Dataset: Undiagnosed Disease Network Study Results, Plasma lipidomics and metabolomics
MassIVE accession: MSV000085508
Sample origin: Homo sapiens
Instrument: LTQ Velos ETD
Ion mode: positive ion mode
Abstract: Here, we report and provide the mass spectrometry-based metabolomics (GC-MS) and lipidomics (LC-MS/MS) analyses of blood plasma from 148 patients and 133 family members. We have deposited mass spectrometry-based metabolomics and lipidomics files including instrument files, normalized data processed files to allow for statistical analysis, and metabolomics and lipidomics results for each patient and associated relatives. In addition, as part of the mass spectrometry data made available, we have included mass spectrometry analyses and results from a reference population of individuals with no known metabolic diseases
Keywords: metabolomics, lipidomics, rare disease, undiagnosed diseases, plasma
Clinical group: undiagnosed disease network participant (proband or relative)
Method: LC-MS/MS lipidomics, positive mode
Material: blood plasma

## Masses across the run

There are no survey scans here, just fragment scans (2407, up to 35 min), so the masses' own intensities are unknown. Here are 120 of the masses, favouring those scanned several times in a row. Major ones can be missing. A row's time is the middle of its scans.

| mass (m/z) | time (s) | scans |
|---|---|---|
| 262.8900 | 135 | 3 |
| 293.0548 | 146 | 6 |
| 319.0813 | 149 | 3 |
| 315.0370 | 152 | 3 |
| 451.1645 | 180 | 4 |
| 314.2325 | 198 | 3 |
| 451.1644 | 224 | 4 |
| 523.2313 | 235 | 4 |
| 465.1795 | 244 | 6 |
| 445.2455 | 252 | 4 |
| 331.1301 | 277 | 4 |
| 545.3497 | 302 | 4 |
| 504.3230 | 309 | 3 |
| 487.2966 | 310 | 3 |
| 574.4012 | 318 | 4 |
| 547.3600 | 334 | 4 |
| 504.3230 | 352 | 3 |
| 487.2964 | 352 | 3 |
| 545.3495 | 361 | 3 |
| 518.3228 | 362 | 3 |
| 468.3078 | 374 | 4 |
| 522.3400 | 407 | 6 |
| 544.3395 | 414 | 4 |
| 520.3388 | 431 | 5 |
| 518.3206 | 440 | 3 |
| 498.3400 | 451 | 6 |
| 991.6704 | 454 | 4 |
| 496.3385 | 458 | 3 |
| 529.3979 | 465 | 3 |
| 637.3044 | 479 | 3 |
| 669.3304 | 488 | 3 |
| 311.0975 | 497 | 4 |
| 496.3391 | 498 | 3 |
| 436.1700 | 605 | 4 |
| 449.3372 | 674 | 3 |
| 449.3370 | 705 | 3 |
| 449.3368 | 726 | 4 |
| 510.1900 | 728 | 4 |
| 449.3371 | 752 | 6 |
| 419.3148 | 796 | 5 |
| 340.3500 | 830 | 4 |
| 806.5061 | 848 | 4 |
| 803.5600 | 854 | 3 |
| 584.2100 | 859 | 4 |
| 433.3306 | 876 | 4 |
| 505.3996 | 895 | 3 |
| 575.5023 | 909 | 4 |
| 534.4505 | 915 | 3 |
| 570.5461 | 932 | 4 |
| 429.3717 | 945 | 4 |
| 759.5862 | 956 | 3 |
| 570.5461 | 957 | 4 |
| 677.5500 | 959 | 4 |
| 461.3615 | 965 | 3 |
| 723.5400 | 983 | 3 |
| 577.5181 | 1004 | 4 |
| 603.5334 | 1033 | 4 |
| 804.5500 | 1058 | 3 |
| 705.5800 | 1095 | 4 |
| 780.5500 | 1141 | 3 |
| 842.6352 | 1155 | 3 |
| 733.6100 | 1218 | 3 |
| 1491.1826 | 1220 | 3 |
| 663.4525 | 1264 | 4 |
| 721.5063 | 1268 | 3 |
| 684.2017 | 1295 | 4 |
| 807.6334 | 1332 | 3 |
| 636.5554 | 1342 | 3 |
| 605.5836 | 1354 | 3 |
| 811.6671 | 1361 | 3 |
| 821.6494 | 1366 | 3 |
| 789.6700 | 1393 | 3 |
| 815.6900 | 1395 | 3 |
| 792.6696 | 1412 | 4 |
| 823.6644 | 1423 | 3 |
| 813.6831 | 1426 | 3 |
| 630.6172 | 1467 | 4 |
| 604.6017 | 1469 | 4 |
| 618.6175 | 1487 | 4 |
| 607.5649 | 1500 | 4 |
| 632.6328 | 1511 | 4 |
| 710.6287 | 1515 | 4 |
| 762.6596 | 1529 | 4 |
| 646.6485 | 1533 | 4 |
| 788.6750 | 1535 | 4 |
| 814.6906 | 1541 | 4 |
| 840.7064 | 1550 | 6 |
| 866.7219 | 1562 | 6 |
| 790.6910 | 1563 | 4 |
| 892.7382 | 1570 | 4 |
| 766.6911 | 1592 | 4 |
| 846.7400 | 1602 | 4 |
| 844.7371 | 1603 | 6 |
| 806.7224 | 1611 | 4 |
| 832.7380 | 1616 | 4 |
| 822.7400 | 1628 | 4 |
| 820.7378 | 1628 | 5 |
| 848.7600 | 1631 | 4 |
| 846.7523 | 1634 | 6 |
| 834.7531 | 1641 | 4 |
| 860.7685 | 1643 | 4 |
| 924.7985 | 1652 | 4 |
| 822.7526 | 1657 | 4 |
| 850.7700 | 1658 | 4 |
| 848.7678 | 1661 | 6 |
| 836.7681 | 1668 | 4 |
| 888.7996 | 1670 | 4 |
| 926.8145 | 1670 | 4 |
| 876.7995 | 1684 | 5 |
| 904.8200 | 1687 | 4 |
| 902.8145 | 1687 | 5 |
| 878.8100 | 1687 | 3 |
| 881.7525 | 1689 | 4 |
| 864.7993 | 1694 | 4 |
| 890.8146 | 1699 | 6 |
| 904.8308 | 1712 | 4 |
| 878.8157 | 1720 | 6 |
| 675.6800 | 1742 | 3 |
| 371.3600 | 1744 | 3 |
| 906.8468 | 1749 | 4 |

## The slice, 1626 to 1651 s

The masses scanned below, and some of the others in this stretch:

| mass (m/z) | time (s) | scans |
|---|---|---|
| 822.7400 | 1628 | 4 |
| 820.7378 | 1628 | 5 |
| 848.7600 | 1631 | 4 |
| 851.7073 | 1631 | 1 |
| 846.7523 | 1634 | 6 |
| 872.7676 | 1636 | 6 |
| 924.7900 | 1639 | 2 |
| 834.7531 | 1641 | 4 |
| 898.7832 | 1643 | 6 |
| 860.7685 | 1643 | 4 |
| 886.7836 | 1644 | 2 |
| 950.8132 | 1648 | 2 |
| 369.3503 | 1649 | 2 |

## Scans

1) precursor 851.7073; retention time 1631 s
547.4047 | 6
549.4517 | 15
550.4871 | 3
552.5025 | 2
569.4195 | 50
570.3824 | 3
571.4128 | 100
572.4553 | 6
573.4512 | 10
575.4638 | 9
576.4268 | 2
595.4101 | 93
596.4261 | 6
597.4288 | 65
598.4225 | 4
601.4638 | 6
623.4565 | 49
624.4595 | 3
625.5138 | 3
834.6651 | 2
Best ion formula, uncertain: C53H96NaO6+. This scan alone may not settle the call. Some main peaks are unassigned, so the spectrum may be mixed.

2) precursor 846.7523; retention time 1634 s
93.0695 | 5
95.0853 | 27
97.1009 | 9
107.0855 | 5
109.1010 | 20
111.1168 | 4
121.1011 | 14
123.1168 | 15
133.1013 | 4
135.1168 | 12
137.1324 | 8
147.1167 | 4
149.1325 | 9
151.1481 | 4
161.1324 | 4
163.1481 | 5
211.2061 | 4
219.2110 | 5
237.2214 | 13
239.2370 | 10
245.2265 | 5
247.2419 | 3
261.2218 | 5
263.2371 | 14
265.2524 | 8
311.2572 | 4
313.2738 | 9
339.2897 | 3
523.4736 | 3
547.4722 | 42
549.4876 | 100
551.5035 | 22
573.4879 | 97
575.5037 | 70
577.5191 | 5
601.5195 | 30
triacylglycerol; TG 50:3; C53H96O6; [M+NH4]+.
Annotated peaks: 93.0695 = C7H9+; 95.0853 = C7H11+; 97.1009 = C7H13+; 107.0855 = C8H11+; 109.1010 = C8H13+; 121.1011 = C9H13+; 123.1168 = C9H15+; 133.1013 = C10H13+; 135.1168 = C10H15+; 137.1324 = C10H17+; 149.1325 = C11H17+; 151.1481 = C11H19+; 163.1481 = C12H19+; 211.2061 = C14H27O+; 219.2110 = C16H27+; 237.2214 = C16H29O+; 239.2370 = C16H31O+; 245.2265 = C18H29+; 261.2218 = C18H29O+; 263.2371 = C18H31O+; 265.2524 = C18H33O+; 311.2572 = C19H35O3+; 313.2738 = C19H37O3+; 547.4722 = C35H63O4+; 549.4876 = C35H65O4+; 551.5035 = C35H67O4+; 573.4879 = C37H65O4+; 575.5037 = C37H67O4+; 577.5191 = C37H69O4+; 601.5195 = C39H69O4+

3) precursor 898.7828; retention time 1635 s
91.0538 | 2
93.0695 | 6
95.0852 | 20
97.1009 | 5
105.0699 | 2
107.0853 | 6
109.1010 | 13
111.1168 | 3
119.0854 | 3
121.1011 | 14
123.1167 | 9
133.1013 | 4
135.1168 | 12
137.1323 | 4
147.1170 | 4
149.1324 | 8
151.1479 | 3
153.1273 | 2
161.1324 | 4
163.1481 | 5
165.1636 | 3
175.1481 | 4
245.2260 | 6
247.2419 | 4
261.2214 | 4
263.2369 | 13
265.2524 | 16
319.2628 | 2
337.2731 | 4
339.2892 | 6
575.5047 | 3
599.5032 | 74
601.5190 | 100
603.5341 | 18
Level 3: TG 54:5 | C57H100O6 | [M+NH4]+.
Annotated peaks: 93.0695 = C7H9+; 95.0852 = C7H11+; 97.1009 = C7H13+; 107.0853 = C8H11+; 109.1010 = C8H13+; 121.1011 = C9H13+; 123.1167 = C9H15+; 135.1168 = C10H15+; 149.1324 = C11H17+; 163.1481 = C12H19+; 245.2260 = C18H29+; 247.2419 = C18H31+; 261.2214 = C18H29O+; 263.2369 = C18H31O+; 265.2524 = C18H33O+; 337.2731 = C21H37O3+; 339.2892 = C21H39O3+; 599.5032 = C39H67O4+; 601.5190 = C39H69O4+; 603.5341 = C39H71O4+

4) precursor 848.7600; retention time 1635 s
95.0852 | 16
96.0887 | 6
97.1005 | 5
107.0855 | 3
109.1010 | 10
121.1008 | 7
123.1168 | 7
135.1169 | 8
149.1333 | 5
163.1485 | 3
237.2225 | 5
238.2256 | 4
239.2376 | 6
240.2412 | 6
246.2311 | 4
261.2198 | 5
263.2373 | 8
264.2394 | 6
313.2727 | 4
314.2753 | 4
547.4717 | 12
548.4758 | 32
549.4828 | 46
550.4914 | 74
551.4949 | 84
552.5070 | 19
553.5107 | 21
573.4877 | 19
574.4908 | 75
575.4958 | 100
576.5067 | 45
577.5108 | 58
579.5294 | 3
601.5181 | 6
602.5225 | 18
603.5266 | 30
Ion formula C53H100NO6+; adduct and structure open. What was isolated is the M+2 isotope of that ion.

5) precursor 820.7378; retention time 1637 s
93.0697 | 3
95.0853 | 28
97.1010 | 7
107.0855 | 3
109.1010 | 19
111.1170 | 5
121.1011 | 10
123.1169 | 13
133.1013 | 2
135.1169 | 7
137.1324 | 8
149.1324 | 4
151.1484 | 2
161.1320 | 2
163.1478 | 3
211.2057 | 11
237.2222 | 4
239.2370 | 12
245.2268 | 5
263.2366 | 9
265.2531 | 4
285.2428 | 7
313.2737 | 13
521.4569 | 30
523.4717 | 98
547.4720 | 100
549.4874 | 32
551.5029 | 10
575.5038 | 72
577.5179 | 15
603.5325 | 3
triacylglycerol; TG 48:2; C51H94O6; [M+NH4]+.
Annotated peaks: 95.0853 = C7H11+; 97.1010 = C7H13+; 109.1010 = C8H13+; 111.1170 = C8H15+; 121.1011 = C9H13+; 123.1169 = C9H15+; 135.1169 = C10H15+; 137.1324 = C10H17+; 149.1324 = C11H17+; 211.2057 = C14H27O+; 239.2370 = C16H31O+; 245.2268 = C18H29+; 263.2366 = C18H31O+; 285.2428 = C17H33O3+; 313.2737 = C19H37O3+; 521.4569 = C33H61O4+; 523.4717 = C33H63O4+; 547.4720 = C35H63O4+; 549.4874 = C35H65O4+; 551.5029 = C35H67O4+; 575.5038 = C37H67O4+; 577.5179 = C37H69O4+

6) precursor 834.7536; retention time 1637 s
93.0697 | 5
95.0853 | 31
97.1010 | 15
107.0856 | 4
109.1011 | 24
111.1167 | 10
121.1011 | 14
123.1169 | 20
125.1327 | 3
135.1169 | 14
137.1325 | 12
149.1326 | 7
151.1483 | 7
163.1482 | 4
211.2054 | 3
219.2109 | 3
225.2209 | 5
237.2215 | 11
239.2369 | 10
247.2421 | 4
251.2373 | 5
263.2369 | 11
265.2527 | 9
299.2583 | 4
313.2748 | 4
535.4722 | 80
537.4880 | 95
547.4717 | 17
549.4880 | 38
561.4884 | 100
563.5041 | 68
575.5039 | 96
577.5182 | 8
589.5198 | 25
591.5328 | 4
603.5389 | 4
triacylglycerol; TG 49:2; C52H96O6; [M+NH4]+.
Annotated peaks: 93.0697 = C7H9+; 95.0853 = C7H11+; 97.1010 = C7H13+; 109.1011 = C8H13+; 111.1167 = C8H15+; 121.1011 = C9H13+; 123.1169 = C9H15+; 135.1169 = C10H15+; 137.1325 = C10H17+; 149.1326 = C11H17+; 151.1483 = C11H19+; 163.1482 = C12H19+; 225.2209 = C15H29O+; 237.2215 = C16H29O+; 239.2369 = C16H31O+; 251.2373 = C17H31O+; 263.2369 = C18H31O+; 265.2527 = C18H33O+; 299.2583 = C18H35O3+; 535.4722 = C34H63O4+; 537.4880 = C34H65O4+; 547.4717 = C35H63O4+; 549.4880 = C35H65O4+; 561.4884 = C36H65O4+; 563.5041 = C36H67O4+; 575.5039 = C37H67O4+; 577.5182 = C37H69O4+; 589.5198 = C38H69O4+

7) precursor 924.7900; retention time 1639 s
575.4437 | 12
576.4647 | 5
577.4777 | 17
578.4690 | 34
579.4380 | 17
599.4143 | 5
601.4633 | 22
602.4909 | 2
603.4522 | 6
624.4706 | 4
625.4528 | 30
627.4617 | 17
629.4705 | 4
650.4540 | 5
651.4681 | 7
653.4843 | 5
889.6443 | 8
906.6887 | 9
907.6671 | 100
Best ion formula, uncertain: C59H104NO6+. What was isolated is the M+2 isotope of that ion.

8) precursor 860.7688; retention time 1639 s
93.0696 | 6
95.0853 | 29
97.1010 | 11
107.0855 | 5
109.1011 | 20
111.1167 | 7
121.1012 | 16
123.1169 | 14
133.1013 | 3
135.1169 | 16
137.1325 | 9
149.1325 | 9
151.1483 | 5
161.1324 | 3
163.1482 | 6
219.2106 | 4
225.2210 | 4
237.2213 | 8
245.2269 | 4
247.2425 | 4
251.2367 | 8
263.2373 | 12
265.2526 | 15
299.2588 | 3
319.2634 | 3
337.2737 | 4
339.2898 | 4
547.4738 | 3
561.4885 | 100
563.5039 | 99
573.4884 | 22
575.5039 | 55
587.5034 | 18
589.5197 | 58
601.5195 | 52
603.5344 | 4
Level 3: TG 51:3 | C54H98O6 | [M+NH4]+.
Annotated peaks: 93.0696 = C7H9+; 95.0853 = C7H11+; 97.1010 = C7H13+; 107.0855 = C8H11+; 109.1011 = C8H13+; 111.1167 = C8H15+; 121.1012 = C9H13+; 123.1169 = C9H15+; 135.1169 = C10H15+; 137.1325 = C10H17+; 149.1325 = C11H17+; 151.1483 = C11H19+; 163.1482 = C12H19+; 237.2213 = C16H29O+; 251.2367 = C17H31O+; 263.2373 = C18H31O+; 265.2526 = C18H33O+; 339.2898 = C21H39O3+; 561.4885 = C36H65O4+; 563.5039 = C36H67O4+; 573.4884 = C37H65O4+; 575.5039 = C37H67O4+; 587.5034 = C38H67O4+; 589.5197 = C38H69O4+; 601.5195 = C39H69O4+; 603.5344 = C39H71O4+

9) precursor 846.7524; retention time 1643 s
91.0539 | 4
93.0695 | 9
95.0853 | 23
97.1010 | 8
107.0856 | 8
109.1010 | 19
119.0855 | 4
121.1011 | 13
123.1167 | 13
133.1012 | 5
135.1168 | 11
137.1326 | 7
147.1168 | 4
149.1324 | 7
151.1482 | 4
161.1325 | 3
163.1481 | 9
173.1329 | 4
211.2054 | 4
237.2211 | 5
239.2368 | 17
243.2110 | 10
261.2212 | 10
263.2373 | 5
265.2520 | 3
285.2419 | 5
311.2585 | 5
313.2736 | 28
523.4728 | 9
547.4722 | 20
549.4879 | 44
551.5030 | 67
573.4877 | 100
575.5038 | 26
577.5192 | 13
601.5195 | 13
Level 3: TG 50:3 | C53H96O6 | [M+NH4]+.
Annotated peaks: 93.0695 = C7H9+; 95.0853 = C7H11+; 97.1010 = C7H13+; 107.0856 = C8H11+; 109.1010 = C8H13+; 119.0855 = C9H11+; 121.1011 = C9H13+; 123.1167 = C9H15+; 133.1012 = C10H13+; 135.1168 = C10H15+; 137.1326 = C10H17+; 149.1324 = C11H17+; 163.1481 = C12H19+; 237.2211 = C16H29O+; 239.2368 = C16H31O+; 243.2110 = C18H27+; 261.2212 = C18H29O+; 263.2373 = C18H31O+; 285.2419 = C17H33O3+; 311.2585 = C19H35O3+; 313.2736 = C19H37O3+; 523.4728 = C33H63O4+; 547.4722 = C35H63O4+; 549.4879 = C35H65O4+; 551.5030 = C35H67O4+; 573.4877 = C37H65O4+; 575.5038 = C37H67O4+; 577.5192 = C37H69O4+; 601.5195 = C39H69O4+

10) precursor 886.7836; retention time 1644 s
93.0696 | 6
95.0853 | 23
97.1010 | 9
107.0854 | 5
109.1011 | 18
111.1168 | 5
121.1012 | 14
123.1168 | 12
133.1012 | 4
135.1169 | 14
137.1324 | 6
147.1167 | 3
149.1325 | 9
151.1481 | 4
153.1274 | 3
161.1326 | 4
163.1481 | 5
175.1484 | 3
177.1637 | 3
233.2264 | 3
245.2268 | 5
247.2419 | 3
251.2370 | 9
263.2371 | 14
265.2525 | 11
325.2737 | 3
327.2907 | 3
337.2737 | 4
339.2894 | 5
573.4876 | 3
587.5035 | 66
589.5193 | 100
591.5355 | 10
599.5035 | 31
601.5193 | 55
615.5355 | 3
[M+NH4]+ of TG 53:4, C56H100O6 (rule-based lipid annotation).
Annotated peaks: 93.0696 = C7H9+; 95.0853 = C7H11+; 97.1010 = C7H13+; 107.0854 = C8H11+; 109.1011 = C8H13+; 111.1168 = C8H15+; 121.1012 = C9H13+; 123.1168 = C9H15+; 133.1012 = C10H13+; 135.1169 = C10H15+; 137.1324 = C10H17+; 149.1325 = C11H17+; 151.1481 = C11H19+; 163.1481 = C12H19+; 245.2268 = C18H29+; 251.2370 = C17H31O+; 263.2371 = C18H31O+; 265.2525 = C18H33O+; 339.2894 = C21H39O3+; 587.5035 = C38H67O4+; 589.5193 = C38H69O4+; 591.5355 = C38H71O4+; 599.5035 = C39H67O4+; 601.5193 = C39H69O4+

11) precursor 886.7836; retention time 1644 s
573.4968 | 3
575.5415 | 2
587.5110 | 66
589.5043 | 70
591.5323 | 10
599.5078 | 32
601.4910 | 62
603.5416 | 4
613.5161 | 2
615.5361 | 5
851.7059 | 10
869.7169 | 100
Best ion formula, uncertain: C56H104NO6+.

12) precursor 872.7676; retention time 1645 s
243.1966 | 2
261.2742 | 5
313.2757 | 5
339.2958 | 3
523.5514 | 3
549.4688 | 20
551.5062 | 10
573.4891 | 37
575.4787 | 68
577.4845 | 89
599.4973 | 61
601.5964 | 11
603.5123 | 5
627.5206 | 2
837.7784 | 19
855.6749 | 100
Ion formula C55H102NO6+; adduct and structure open. Some main peaks are unassigned, so the spectrum may be mixed.

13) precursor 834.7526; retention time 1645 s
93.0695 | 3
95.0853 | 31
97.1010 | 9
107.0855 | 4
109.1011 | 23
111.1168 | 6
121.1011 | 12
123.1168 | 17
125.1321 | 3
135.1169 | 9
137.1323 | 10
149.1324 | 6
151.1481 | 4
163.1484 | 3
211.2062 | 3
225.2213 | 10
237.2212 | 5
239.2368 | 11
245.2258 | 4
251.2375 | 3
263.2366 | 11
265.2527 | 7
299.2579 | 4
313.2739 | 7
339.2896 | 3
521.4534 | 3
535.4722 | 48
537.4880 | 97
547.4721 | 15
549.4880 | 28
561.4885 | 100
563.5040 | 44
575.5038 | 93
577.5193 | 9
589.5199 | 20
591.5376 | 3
Lipid: TG 49:2 (C52H96O6, [M+NH4]+).
Annotated peaks: 95.0853 = C7H11+; 97.1010 = C7H13+; 107.0855 = C8H11+; 109.1011 = C8H13+; 111.1168 = C8H15+; 121.1011 = C9H13+; 123.1168 = C9H15+; 135.1169 = C10H15+; 137.1323 = C10H17+; 149.1324 = C11H17+; 225.2213 = C15H29O+; 237.2212 = C16H29O+; 239.2368 = C16H31O+; 263.2366 = C18H31O+; 265.2527 = C18H33O+; 299.2579 = C18H35O3+; 313.2739 = C19H37O3+; 535.4722 = C34H63O4+; 537.4880 = C34H65O4+; 547.4721 = C35H63O4+; 549.4880 = C35H65O4+; 561.4885 = C36H65O4+; 563.5040 = C36H67O4+; 575.5038 = C37H67O4+; 577.5193 = C37H69O4+; 589.5199 = C38H69O4+

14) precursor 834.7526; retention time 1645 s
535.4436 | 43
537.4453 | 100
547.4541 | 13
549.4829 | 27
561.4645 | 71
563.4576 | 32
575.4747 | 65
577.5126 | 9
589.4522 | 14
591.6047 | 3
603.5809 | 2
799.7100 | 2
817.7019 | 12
Ion formula C52H100NO6+; adduct and structure open. This scan alone may not settle the call. Some main peaks are unassigned, so the spectrum may be mixed.

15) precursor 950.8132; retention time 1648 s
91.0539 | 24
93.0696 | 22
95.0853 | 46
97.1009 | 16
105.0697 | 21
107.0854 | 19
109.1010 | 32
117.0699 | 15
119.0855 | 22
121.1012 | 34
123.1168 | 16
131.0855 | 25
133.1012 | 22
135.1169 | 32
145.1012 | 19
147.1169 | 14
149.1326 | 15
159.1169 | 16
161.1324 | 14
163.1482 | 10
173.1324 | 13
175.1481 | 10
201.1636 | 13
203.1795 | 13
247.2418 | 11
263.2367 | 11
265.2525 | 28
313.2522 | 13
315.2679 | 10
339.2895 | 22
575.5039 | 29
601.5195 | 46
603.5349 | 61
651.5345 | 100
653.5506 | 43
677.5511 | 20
triacylglycerol; TG 58:7; C61H104O6; [M+NH4]+.
Annotated peaks: 91.0539 = C7H7+; 93.0696 = C7H9+; 95.0853 = C7H11+; 97.1009 = C7H13+; 105.0697 = C8H9+; 107.0854 = C8H11+; 109.1010 = C8H13+; 117.0699 = C9H9+; 119.0855 = C9H11+; 121.1012 = C9H13+; 123.1168 = C9H15+; 131.0855 = C10H11+; 133.1012 = C10H13+; 135.1169 = C10H15+; 145.1012 = C11H13+; 147.1169 = C11H15+; 149.1326 = C11H17+; 159.1169 = C12H15+; 161.1324 = C12H17+; 163.1482 = C12H19+; 173.1324 = C13H17+; 175.1481 = C13H19+; 201.1636 = C15H21+; 203.1795 = C15H23+; 247.2418 = C18H31+; 263.2367 = C18H31O+; 265.2525 = C18H33O+; 313.2522 = C22H33O+; 315.2679 = C22H35O+; 339.2895 = C21H39O3+; 575.5039 = C37H67O4+; 601.5195 = C39H69O4+; 603.5349 = C39H71O4+; 651.5345 = C43H71O4+; 653.5506 = C43H73O4+; 677.5511 = C45H73O4+

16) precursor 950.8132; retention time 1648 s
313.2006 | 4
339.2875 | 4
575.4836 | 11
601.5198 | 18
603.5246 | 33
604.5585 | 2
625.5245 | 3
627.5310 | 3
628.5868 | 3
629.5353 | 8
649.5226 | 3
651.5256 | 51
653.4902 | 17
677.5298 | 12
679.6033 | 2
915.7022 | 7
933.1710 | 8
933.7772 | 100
Ion formula C61H108NO6+; adduct and structure open.

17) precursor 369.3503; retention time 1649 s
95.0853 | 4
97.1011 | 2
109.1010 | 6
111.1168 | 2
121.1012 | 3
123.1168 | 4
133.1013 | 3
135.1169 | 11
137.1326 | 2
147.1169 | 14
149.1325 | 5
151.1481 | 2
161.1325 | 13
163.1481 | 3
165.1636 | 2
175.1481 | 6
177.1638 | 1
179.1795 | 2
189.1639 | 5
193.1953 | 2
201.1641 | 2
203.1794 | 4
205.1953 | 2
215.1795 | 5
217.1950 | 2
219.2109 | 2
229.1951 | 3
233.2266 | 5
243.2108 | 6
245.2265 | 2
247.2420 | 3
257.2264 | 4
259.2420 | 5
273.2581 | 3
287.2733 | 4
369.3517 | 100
Ion formula C27H45+; adduct and structure open. Class: Steroids and steroid derivatives.
Annotated peaks: 95.0853 = C7H11+; 97.1011 = C7H13+; 109.1010 = C8H13+; 111.1168 = C8H15+; 121.1012 = C9H13+; 123.1168 = C9H15+; 133.1013 = C10H13+; 135.1169 = C10H15+; 137.1326 = C10H17+; 147.1169 = C11H15+; 149.1325 = C11H17+; 151.1481 = C11H19+; 161.1325 = C12H17+; 163.1481 = C12H19+; 165.1636 = C12H21+; 175.1481 = C13H19+; 177.1638 = C13H21+; 179.1795 = C13H23+; 189.1639 = C14H21+; 193.1953 = C14H25+; 201.1641 = C15H21+; 203.1794 = C15H23+; 205.1953 = C15H25+; 215.1795 = C16H23+; 217.1950 = C16H25+; 219.2109 = C16H27+; 229.1951 = C17H25+; 233.2266 = C17H29+; 243.2108 = C18H27+; 245.2265 = C18H29+; 247.2420 = C18H31+; 257.2264 = C19H29+; 259.2420 = C19H31+; 273.2581 = C20H33+ loss of C7H12; 287.2733 = C21H35+ loss of C6H10; 369.3517 = C27H45+ (precursor)

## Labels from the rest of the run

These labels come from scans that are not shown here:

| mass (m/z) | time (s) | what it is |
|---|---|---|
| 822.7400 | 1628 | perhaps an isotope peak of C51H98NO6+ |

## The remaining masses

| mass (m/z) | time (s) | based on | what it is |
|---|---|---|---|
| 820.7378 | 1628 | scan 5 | TG 48:2, C51H94O6 [M+NH4]+ |
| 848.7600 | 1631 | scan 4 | perhaps an isotope peak of C53H100NO6+ |
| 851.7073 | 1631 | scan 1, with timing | probably [M+Na]+ of the molecule that gives 846.7523 (TG 50:3) |
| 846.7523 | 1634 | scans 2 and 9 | TG 50:3, C53H96O6 [M+NH4]+ |
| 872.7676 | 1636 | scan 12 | probably C55H102NO6+ (the spectrum may be mixed) |
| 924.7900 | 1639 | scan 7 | perhaps an isotope peak of C59H104NO6+ |
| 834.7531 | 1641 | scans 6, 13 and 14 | TG 49:2, C52H96O6 [M+NH4]+ |
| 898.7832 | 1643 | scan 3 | TG 54:5, C57H100O6 [M+NH4]+ |
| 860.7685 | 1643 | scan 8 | TG 51:3, C54H98O6 [M+NH4]+ |
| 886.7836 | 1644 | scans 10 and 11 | TG 53:4, C56H100O6 [M+NH4]+ |
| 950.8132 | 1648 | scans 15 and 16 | TG 58:7, C61H104O6 [M+NH4]+ |
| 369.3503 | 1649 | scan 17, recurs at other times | C27H45+ (perhaps background, or a peak's tail) |

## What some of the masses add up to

- At 1634 s, 2 masses probably come from one molecule, TG 50:3 (C53H96O6): 846.7523 [M+NH4]+ and 851.7073 [M+Na]+.